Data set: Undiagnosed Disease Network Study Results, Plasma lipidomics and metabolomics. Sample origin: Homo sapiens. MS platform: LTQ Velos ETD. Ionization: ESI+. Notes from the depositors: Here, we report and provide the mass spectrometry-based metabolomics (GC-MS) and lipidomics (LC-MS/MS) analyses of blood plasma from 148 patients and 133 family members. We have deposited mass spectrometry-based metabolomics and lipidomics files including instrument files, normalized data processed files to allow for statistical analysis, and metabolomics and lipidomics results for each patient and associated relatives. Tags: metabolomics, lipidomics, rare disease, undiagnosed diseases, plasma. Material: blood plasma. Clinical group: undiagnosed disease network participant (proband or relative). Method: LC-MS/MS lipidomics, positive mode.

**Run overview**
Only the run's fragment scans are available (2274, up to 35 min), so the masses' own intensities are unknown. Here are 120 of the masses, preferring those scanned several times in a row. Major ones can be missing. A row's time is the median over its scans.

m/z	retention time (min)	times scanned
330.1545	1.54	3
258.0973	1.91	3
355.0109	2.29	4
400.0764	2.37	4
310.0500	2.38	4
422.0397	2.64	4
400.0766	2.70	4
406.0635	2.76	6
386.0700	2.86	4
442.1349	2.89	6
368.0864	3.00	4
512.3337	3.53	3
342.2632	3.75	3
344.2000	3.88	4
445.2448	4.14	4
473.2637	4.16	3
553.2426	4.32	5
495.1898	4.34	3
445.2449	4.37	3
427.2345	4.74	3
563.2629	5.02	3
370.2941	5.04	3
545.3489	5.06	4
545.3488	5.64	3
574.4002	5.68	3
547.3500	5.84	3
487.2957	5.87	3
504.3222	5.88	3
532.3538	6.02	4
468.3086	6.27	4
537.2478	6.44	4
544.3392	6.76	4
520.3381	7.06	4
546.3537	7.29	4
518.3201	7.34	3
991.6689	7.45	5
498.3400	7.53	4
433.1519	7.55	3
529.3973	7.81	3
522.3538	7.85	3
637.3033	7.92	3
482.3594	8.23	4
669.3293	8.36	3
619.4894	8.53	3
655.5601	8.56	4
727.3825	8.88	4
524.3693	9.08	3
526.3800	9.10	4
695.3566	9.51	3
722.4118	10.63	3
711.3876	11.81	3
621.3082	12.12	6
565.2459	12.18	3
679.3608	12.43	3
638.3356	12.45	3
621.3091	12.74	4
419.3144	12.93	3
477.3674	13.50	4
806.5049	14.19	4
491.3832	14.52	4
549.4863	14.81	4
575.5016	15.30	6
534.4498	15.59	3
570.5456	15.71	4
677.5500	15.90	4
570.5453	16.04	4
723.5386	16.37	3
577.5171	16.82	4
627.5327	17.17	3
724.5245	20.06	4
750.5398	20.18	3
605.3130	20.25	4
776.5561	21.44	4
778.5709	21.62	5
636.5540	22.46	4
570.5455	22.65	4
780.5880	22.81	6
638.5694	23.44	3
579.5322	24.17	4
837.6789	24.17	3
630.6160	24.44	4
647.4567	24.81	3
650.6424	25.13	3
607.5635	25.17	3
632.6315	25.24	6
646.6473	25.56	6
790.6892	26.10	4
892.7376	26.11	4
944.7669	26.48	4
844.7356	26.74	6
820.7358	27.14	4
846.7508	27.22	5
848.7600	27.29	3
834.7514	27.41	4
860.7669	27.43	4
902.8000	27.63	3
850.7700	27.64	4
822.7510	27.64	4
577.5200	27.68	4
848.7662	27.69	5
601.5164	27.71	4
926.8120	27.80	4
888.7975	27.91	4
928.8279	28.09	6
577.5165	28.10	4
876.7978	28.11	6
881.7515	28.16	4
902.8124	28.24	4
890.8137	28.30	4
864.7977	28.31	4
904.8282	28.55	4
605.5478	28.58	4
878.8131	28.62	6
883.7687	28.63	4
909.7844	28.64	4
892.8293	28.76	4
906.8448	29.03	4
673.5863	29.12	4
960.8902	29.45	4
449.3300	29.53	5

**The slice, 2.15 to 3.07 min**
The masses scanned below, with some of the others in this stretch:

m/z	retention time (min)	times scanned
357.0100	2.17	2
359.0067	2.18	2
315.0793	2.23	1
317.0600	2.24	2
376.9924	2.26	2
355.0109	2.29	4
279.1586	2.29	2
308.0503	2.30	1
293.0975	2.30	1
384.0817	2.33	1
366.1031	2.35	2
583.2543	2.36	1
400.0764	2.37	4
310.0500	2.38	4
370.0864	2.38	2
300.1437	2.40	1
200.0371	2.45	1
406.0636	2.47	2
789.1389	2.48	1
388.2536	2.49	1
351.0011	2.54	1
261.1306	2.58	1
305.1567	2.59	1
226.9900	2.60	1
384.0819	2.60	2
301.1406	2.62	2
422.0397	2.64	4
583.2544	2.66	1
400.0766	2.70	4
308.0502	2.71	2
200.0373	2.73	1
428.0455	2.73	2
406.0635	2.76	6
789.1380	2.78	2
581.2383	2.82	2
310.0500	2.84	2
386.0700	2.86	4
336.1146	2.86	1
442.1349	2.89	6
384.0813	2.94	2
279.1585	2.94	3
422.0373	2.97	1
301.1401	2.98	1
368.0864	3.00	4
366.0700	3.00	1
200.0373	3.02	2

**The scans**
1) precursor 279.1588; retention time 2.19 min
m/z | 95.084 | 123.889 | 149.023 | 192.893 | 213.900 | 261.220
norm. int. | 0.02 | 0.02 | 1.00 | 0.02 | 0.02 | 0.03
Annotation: Tentatively Dibutyl phthalate, CCCCOC(=O)c1ccccc1C(=O)OCCCC or a related isomer (C16H22O4, [M+H]+). Confidence 0.52.
Assigned peaks: 149.023 = C8H5O3+ loss of C8H18O

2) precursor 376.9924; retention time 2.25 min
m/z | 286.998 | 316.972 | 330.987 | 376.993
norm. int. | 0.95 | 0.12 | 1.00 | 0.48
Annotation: Candidate ion formulas, none certain: C13H11Cl2N2O7+, score 0.59; C14H10NaO9S+, score 0.22; C12H11ClN2O8P+, score 0.10. If right, neutral C13H10Cl2N2O7, [M+H]+. If C13H11Cl2N2O7+: fragment formulas: 330.987 C12H9Cl2N2O5+, 316.972 C11H7Cl2N2O5+, 286.998 C11H9Cl2N2O3+. Mass differences fit CH2O2 to 330.987, C2H4O2 to 316.972.

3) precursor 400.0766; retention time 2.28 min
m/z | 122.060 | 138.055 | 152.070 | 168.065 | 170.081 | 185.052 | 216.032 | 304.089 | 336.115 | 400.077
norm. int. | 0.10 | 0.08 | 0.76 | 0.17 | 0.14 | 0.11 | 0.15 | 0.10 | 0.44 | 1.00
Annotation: Likely COc1ccnc(CS(=O)(=O)c2nc3ccc(OC(F)F)cc3[nH]2)c1OC (C16H15F2N3O5S, [M+H]+). Confidence 0.80.
Candidates for C16H15F2N3O5S [M+H]+, with the chance of each: COc1ccnc(CS(=O)(=O)c2nc3ccc(OC(F)F)cc3[nH]2)c1OC (0.80) | other (0.20)
Assigned peaks: 122.060 = C7H8NO+ | 185.052 = C8H7F2N2O+ (piece *c1nc2ccc(OC(F)F)cc2[nH]1) | 304.089 = C15H12F2N3O2+ loss of CH4O3S | 336.115 = C16H16F2N3O3+ loss of O2S | 400.077 = precursor

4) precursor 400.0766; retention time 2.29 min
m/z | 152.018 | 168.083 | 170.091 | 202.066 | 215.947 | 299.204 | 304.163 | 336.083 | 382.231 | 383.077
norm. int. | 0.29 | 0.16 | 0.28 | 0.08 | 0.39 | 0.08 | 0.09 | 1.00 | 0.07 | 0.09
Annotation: Composition C16H16F2N3O5S+; not identified further. A better scan would help confirm this.

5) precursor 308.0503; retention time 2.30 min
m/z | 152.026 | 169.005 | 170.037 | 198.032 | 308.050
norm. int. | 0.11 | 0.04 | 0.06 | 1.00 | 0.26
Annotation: Clopidogrel carboxylic acid, O=C(O)C(c1ccccc1Cl)N1CCc2sccc2C1; C15H14ClNO2S, [M+H]+. No standard was run. Confidence 0.99.
Candidates for C15H14ClNO2S [M+H]+, with the chance of each: Clopidogrel carboxylic acid, O=C(O)C(c1ccccc1Cl)N1CCc2sccc2C1 (0.99) | other (0.01)
Assigned peaks: 152.026 = C8H7ClN+ loss of C7H8O2S | 169.005 = C8H6ClO2+ (piece *C(C(=O)O)c1ccccc1Cl) | 170.037 = C8H9ClNO+ loss of C7H6OS | 198.032 = C9H9ClNO2+ loss of C6H6S | 308.050 = precursor

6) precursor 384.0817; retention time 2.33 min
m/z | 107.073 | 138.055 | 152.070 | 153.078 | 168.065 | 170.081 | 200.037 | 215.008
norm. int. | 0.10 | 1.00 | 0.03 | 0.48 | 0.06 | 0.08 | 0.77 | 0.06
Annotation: [M+H]+, C16H15F2N3O4S, COc1ccnc(CS(=O)c2nc3ccc(OC(F)F)cc3[nH]2)c1OC, Pantoprazole [level 2]

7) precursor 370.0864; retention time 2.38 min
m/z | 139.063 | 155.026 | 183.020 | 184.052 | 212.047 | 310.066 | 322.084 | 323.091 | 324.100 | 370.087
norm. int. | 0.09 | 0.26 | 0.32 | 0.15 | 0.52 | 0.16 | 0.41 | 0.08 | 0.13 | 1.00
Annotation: Likely formula C17H20ClNO4S ([M+H]+, ion C17H21ClNO4S+). Confidence 0.74.
Candidates for C17H20ClNO4S [M+H]+, with the chance of each: COC(=O)C(c1ccccc1Cl)N1CCC(SC)C(=CC(=O)O)C1 (in silico) (0.17) | other (0.83)
Assigned peaks: 139.063 = C7H9NO2+• | 155.026 = C8H8ClO+ | 183.020 = C9H8ClO2+ loss of C8H13NO2S | 184.052 = C9H11ClNO+ loss of C8H10O3S | 212.047 = C10H11ClNO2+ loss of C7H10O2S | 310.066 = C15H17ClNO2S+ loss of C2H4O2 | 322.084 = C16H17ClNO4+ loss of CH4S | 323.091 = C16H18ClNO4+• | 324.100 = C16H19ClNO4+ loss of CH2S | 370.087 = precursor

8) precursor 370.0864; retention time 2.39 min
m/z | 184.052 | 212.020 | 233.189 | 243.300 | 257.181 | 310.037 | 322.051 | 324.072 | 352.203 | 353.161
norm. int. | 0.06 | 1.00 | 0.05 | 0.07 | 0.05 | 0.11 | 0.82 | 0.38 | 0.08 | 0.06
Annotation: Best ion formula, uncertain: C17H21ClNO4S+. A better scan would help confirm this. Much of the strong signal is not assigned to this ion.

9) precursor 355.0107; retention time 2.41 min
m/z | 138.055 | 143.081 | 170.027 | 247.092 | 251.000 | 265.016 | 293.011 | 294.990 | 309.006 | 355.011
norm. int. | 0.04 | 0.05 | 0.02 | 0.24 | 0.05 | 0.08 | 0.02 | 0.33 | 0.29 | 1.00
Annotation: Mass differences fit CH2O2 to 309.006, C2H4O2 to 294.990. By mass alone: 143.081 C6H11N2O2+, 138.055 C7H8NO2+.

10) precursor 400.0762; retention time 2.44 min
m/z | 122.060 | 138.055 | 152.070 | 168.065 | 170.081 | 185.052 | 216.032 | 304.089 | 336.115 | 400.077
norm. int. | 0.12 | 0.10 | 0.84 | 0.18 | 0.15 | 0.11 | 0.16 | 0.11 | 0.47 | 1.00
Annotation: Likely COc1ccnc(CS(=O)(=O)c2nc3ccc(OC(F)F)cc3[nH]2)c1OC (C16H15F2N3O5S, [M+H]+). Confidence 0.80.
Candidates for C16H15F2N3O5S [M+H]+, with the chance of each: COc1ccnc(CS(=O)(=O)c2nc3ccc(OC(F)F)cc3[nH]2)c1OC (0.80) | other (0.20)
Assigned peaks: 122.060 = C7H8NO+ | 185.052 = C8H7F2N2O+ (piece *c1nc2ccc(OC(F)F)cc2[nH]1) | 304.089 = C15H12F2N3O2+ loss of CH4O3S | 336.115 = C16H16F2N3O3+ loss of O2S | 400.077 = precursor

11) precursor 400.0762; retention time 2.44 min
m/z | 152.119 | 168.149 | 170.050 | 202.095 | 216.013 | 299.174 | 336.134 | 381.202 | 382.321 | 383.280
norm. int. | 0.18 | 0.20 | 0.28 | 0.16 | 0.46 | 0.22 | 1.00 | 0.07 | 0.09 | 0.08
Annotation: Composition C16H16F2N3O5S+; not identified further. A better scan would help confirm this.

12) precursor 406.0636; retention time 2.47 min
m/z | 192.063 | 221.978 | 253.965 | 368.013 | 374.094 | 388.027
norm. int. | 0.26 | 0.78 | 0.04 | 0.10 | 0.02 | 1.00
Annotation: Composition C16H15F2N3NaO4S+; not identified further. A better scan would help confirm this.

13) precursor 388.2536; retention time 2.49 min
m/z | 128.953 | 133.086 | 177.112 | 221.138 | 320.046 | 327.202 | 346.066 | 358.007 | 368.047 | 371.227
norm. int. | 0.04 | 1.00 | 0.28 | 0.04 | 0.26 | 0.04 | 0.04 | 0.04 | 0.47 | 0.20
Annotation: Mass differences fit NH3 to 371.227. By mass alone: 133.086 C6H13O3+.

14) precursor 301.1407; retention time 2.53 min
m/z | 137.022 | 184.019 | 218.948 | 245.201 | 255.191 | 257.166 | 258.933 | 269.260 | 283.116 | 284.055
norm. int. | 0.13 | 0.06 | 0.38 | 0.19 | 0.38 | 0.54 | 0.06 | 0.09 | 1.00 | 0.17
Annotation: Best ion formula, uncertain: C16H22NaO4+. Another ion of the same compound would help confirm this.

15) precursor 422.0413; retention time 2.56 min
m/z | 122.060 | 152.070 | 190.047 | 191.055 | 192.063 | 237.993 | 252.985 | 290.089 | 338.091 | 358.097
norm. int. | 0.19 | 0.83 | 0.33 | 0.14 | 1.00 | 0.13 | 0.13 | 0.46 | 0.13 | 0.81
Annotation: Candidate ion formulas, none certain: C11H20NO12S2+, score 0.27. By mass alone: 152.070 C8H10NO2+, 122.060 C7H8NO+.

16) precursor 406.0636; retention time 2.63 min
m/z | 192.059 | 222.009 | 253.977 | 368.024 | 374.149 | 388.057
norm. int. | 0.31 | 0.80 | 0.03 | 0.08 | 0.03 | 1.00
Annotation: Composition C16H15F2N3NaO4S+; not identified further. A better scan would help confirm this. Confidence 0.98.

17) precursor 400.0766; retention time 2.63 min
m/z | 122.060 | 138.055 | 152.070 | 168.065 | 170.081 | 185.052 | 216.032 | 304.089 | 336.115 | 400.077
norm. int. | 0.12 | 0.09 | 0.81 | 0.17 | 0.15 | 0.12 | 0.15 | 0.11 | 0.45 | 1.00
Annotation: Likely COc1ccnc(CS(=O)(=O)c2nc3ccc(OC(F)F)cc3[nH]2)c1OC (C16H15F2N3O5S, [M+H]+). Confidence 0.80.
Candidates for C16H15F2N3O5S [M+H]+, with the chance of each: COc1ccnc(CS(=O)(=O)c2nc3ccc(OC(F)F)cc3[nH]2)c1OC (0.80) | other (0.20)
Assigned peaks: 122.060 = C7H8NO+ | 185.052 = C8H7F2N2O+ (piece *c1nc2ccc(OC(F)F)cc2[nH]1) | 304.089 = C15H12F2N3O2+ loss of CH4O3S | 336.115 = C16H16F2N3O3+ loss of O2S | 400.077 = precursor

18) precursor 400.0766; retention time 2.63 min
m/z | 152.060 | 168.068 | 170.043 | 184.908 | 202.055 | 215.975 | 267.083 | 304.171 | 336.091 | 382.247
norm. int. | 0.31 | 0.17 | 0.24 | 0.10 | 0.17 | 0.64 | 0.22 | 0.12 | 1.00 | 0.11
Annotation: Likely COc1ccnc(CS(=O)(=O)c2nc3ccc(OC(F)F)cc3[nH]2)c1OC (C16H15F2N3O5S, [M+H]+). A better scan would help confirm this. Confidence 0.77.
Candidates for C16H15F2N3O5S [M+H]+, with the chance of each: COc1ccnc(CS(=O)(=O)c2nc3ccc(OC(F)F)cc3[nH]2)c1OC (0.77) | other (0.23)
Assigned peaks: 267.083 = C14H13F2O3+ loss of C2H3N3O2S | 336.091 = C16H14F2N2O4+•

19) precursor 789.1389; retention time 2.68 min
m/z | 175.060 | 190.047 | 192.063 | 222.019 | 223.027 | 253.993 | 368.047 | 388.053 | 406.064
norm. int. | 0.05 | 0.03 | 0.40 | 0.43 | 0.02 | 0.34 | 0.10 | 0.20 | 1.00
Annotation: Composition C32H30F4N6NaO8S2+; not identified further. Confidence 0.95.

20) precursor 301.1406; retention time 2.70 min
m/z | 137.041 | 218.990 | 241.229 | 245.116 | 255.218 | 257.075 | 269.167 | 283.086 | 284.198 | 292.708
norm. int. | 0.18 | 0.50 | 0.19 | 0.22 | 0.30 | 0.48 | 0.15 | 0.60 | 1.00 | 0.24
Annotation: Best ion formula, uncertain: C16H22NaO4+. Another ion of the same compound would help confirm this.

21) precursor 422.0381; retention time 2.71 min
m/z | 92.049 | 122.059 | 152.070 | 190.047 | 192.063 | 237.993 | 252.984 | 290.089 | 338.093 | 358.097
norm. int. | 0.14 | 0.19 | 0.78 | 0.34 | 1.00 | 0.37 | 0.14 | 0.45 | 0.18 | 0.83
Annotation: Candidate ion formulas, none certain: C16H18FKN3O3S2+, score 0.24. By mass alone: 152.070 C8H10NO2+, 92.049 C6H6N+.

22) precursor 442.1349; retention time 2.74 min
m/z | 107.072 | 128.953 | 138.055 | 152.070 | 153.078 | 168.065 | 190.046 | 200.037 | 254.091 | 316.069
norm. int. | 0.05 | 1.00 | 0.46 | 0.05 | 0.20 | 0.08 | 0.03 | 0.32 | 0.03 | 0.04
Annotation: By mass alone: 168.065 C8H10NO3+, 138.055 C7H8NO2+.

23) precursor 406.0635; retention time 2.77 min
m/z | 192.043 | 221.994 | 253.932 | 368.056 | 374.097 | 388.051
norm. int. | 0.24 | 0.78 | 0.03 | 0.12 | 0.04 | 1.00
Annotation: Tentatively Pantoprazole, COc1ccnc(CS(=O)c2nc3cc(OC(F)F)ccc3[nH]2)c1OC (C16H15F2N3O4S, [M+Na]+). A better scan would help confirm this. Confidence 0.60.
Candidates for C16H15F2N3O4S [M+Na]+, with the chance of each: Pantoprazole, COc1ccnc(CS(=O)c2nc3cc(OC(F)F)ccc3[nH]2)c1OC (0.60) | COc1ccnc(CS(=O)c2nc3ccc(C(O)(F)F)cc3[nH]2)c1OC (0.09) | COc1ccnc(CS(=O)c2nc3c(F)c(OC)ccc3n2F)c1OC (0.04) | COc1cnc(CS(=O)c2nc3ccc(OC(F)F)cc3[nH]2)cc1OC (0.03) | other (0.24)
Assigned peaks: 388.051 = C16H13F2N3NaO3S+ loss of H2O

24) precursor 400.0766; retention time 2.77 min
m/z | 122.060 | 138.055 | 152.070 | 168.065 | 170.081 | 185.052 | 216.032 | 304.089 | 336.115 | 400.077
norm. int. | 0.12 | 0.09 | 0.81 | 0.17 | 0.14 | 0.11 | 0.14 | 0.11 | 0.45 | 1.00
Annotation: Likely COc1ccnc(CS(=O)(=O)c2nc3ccc(OC(F)F)cc3[nH]2)c1OC (C16H15F2N3O5S, [M+H]+). Confidence 0.80. Likely class: Benzimidazoles.
Candidates for C16H15F2N3O5S [M+H]+, with the chance of each: COc1ccnc(CS(=O)(=O)c2nc3ccc(OC(F)F)cc3[nH]2)c1OC (0.80) | other (0.20)
Assigned peaks: 122.060 = C7H8NO+ | 138.055 = C7H8NO2+ (piece *c1nccc(OC)c1OC) | 152.070 = C8H10NO2+ (piece *Cc1nccc(OC)c1OC) | 185.052 = C8H7F2N2O+ (piece *c1nc2ccc(OC(F)F)cc2[nH]1) | 304.089 = C15H12F2N3O2+ loss of CH4O3S | 336.115 = C16H16F2N3O3+ loss of O2S | 400.077 = precursor

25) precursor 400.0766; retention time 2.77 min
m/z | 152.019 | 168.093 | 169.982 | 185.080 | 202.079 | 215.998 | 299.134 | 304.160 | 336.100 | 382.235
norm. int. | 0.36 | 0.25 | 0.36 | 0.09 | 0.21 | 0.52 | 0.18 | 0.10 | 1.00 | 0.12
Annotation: Composition C16H16F2N3O5S+; not identified further. A better scan would help confirm this.

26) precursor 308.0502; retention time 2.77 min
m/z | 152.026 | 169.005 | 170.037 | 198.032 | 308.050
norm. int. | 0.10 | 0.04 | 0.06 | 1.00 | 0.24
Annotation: Clopidogrel carboxylic acid, O=C(O)C(c1ccccc1Cl)N1CCc2sccc2C1; C15H14ClNO2S, [M+H]+. No standard was run. Confidence 0.98.
Candidates for C15H14ClNO2S [M+H]+, with the chance of each: Clopidogrel carboxylic acid, O=C(O)C(c1ccccc1Cl)N1CCc2sccc2C1 (0.98) | other (0.02)
Assigned peaks: 152.026 = C8H7ClN+ loss of C7H8O2S | 169.005 = C8H6ClO2+ (piece *C(C(=O)O)c1ccccc1Cl) | 170.037 = C8H9ClNO+ loss of C7H6OS | 198.032 = C9H9ClNO2+ loss of C6H6S | 308.050 = precursor

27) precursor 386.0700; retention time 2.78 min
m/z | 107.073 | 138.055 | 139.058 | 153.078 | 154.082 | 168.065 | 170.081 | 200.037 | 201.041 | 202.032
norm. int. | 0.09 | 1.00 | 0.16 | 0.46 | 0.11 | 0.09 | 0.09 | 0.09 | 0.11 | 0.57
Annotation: By mass alone: 170.081 C8H12NO3+, 168.065 C8H10NO3+, 138.055 C7H8NO2+.

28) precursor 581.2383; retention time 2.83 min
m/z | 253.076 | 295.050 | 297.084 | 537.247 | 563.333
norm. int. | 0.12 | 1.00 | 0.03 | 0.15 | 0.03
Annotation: Best ion formula, uncertain: C33H33N4O6+. A better scan would help confirm this. Confidence 0.70.
Assigned peaks: 537.247 = C32H33N4O4+ loss of CO2

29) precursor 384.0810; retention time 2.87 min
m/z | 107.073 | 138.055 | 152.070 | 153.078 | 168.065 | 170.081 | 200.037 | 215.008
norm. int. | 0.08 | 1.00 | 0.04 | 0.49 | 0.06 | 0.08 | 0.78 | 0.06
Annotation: Neutral formula C16H15F2N3O4S ([M+H]+); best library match Pantoprazole, SMILES COc1ccnc(CS(=O)c2nc3ccc(OC(F)F)cc3[nH]2)c1OC.

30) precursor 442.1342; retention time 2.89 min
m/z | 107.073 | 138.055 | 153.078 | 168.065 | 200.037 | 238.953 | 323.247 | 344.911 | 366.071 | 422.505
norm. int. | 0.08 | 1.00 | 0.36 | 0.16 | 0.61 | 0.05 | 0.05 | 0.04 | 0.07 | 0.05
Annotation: By mass alone: 168.065 C8H10NO3+, 138.055 C7H8NO2+.

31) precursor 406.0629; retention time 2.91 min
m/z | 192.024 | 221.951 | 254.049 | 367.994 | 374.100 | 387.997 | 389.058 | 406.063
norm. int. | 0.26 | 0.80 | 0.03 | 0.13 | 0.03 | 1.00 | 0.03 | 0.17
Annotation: Composition C16H15F2N3NaO4S+; not identified further. A better scan would help confirm this.

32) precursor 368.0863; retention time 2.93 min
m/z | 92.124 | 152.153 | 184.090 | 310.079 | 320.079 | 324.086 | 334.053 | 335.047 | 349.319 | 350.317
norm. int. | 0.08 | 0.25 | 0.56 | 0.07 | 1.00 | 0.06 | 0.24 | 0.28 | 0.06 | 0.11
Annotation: Candidate ion formulas, none certain: C16H16F2N3O3S+, score 0.73. If right, neutral C16H15F2N3O3S, [M+H]+.

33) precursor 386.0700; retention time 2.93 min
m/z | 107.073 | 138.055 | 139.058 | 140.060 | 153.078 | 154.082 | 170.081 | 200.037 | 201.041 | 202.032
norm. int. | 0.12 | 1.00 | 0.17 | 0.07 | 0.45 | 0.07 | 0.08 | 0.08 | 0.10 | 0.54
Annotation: By mass alone: 170.081 C8H12NO3+, 138.055 C7H8NO2+.

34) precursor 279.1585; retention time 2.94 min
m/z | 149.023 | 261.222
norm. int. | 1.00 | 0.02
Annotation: Likely formula C16H22O4 ([M+H]+, ion C16H23O4+). Confidence 0.86.
Assigned peaks: 149.023 = C8H5O3+ loss of C8H18O

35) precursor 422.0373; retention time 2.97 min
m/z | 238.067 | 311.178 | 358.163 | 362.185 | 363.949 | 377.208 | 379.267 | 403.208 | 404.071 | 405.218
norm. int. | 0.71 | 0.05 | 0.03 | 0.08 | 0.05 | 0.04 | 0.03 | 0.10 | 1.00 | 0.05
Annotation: Elutes with scan 29, and together they fit one molecule, C16H15F2N3O4S, as [M+H]+ there and [M+K]+ here. The ion is then C16H15F2KN3O4S+.

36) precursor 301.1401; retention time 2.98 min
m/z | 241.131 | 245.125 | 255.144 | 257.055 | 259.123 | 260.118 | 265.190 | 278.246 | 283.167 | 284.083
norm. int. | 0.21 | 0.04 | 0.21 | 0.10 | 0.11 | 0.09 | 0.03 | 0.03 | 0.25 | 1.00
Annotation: Best ion formula, uncertain: C16H22NaO4+. A better scan would help confirm this.

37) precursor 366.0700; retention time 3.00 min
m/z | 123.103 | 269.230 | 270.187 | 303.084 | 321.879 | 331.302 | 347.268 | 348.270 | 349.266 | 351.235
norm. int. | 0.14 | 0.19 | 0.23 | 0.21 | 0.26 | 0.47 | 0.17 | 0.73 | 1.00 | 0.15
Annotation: Composition C16H14F2N3O3S+; not identified further. Another ion of the same compound would help confirm this. Much of the strong signal is not assigned to this ion.

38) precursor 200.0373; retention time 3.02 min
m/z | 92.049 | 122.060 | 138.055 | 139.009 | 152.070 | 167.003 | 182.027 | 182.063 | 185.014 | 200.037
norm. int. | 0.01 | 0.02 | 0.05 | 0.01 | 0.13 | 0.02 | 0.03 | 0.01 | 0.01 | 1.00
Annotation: Best ion formula, uncertain: C8H10NO3S+. Confidence 0.72.
Assigned peaks: 92.049 = C6H6N+ loss of C2H4O3S | 122.060 = C7H8NO+ loss of CH2O2S | 138.055 = C7H8NO2+ loss of CH2OS | 152.070 = C8H10NO2+ loss of OS | 167.003 = C7H5NO2S+• | 182.027 = C8H8NO2S+ loss of H2O | 200.037 = precursor

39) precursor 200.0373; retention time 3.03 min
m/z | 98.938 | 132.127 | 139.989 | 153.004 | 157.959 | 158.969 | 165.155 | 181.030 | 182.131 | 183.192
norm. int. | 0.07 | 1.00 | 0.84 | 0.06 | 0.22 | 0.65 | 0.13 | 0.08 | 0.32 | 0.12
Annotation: Best ion formula, uncertain: C8H10NO3S+. A better scan would help confirm this. Much of the strong signal is not assigned to this ion.

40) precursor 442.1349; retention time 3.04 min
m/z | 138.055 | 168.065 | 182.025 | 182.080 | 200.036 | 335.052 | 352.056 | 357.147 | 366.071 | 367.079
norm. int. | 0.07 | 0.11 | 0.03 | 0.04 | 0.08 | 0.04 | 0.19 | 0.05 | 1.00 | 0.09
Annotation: By mass alone: 168.065 C8H10NO3+, 138.055 C7H8NO2+.

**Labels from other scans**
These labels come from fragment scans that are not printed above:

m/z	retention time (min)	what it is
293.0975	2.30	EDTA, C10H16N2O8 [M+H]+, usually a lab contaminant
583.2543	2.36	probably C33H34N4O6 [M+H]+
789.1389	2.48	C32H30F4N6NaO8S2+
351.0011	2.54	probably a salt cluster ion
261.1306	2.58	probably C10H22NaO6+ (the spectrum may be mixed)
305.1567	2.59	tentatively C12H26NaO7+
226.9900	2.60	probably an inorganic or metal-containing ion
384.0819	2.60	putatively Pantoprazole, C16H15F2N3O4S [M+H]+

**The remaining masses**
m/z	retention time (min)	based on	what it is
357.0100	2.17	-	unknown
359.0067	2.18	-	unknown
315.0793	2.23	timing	probably [M+Na]+ of the molecule that gives 293.0975 (EDTA), usually a lab contaminant
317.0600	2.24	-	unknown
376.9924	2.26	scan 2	unknown
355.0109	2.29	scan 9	unknown
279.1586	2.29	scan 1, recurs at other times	tentatively Dibutyl phthalate or an isomer, C16H22O4 [M+H]+, usually a lab contaminant (perhaps background, or a peak's tail)
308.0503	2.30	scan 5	Clopidogrel carboxylic acid, C15H14ClNO2S [M+H]+
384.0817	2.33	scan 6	putatively Pantoprazole, C16H15F2N3O4S [M+H]+
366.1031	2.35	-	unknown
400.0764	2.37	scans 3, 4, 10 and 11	likely COc1ccnc(CS(=O)(=O)c2nc3ccc(OC(F)F)cc3[nH]2)c1OC, C16H15F2N3O5S [M+H]+
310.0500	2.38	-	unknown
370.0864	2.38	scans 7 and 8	probably C17H20ClNO4S [M+H]+
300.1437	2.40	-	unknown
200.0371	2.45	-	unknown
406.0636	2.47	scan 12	probably C16H15F2N3NaO4S+
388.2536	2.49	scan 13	unknown
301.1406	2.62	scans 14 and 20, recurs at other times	tentatively C16H22NaO4+ (perhaps background, or a peak's tail)
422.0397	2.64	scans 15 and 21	unknown
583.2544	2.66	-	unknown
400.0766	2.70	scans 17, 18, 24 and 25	likely COc1ccnc(CS(=O)(=O)c2nc3ccc(OC(F)F)cc3[nH]2)c1OC, C16H15F2N3O5S [M+H]+
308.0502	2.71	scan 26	Clopidogrel carboxylic acid, C15H14ClNO2S [M+H]+
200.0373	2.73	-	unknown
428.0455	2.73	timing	probably [M+2Na-H]+ of the molecule that gives 406.0635 (tentatively Pantoprazole)
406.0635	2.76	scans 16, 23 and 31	tentatively Pantoprazole, C16H15F2N3O4S [M+Na]+
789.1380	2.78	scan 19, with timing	probably [2M+Na]+ of the molecule that gives 406.0635 (tentatively Pantoprazole)
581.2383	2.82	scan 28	tentatively C33H33N4O6+
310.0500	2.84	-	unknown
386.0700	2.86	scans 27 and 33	unknown
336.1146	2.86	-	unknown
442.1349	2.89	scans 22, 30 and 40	unknown
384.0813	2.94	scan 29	putatively Pantoprazole, C16H15F2N3O4S [M+H]+
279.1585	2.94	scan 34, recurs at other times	probably C16H22O4 [M+H]+ (perhaps background, or a peak's tail)
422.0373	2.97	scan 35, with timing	probably [M+K]+ of the molecule that gives 384.0813 (putatively Pantoprazole)
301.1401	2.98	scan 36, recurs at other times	tentatively C16H22NaO4+ (perhaps background, or a peak's tail)
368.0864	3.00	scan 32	unknown
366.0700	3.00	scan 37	probably C16H14F2N3O3S+ (the spectrum may be mixed)
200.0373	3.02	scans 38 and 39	tentatively C8H10NO3S+

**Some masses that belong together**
- At 2.30 min, 2 masses probably come from one molecule, EDTA (C10H16N2O8), usually a lab contaminant: 293.0975 [M+H]+ and 315.0793 [M+Na]+.
- At 2.76 min, 3 masses probably come from one molecule, tentatively Pantoprazole (C16H15F2N3O4S): 406.0635 [M+Na]+, 428.0455 [M+2Na-H]+ and 789.1380 [2M+Na]+.
- At 2.94 min, 2 masses probably come from one molecule, putatively Pantoprazole (C16H15F2N3O4S): 384.0813 [M+H]+ and 422.0373 [M+K]+.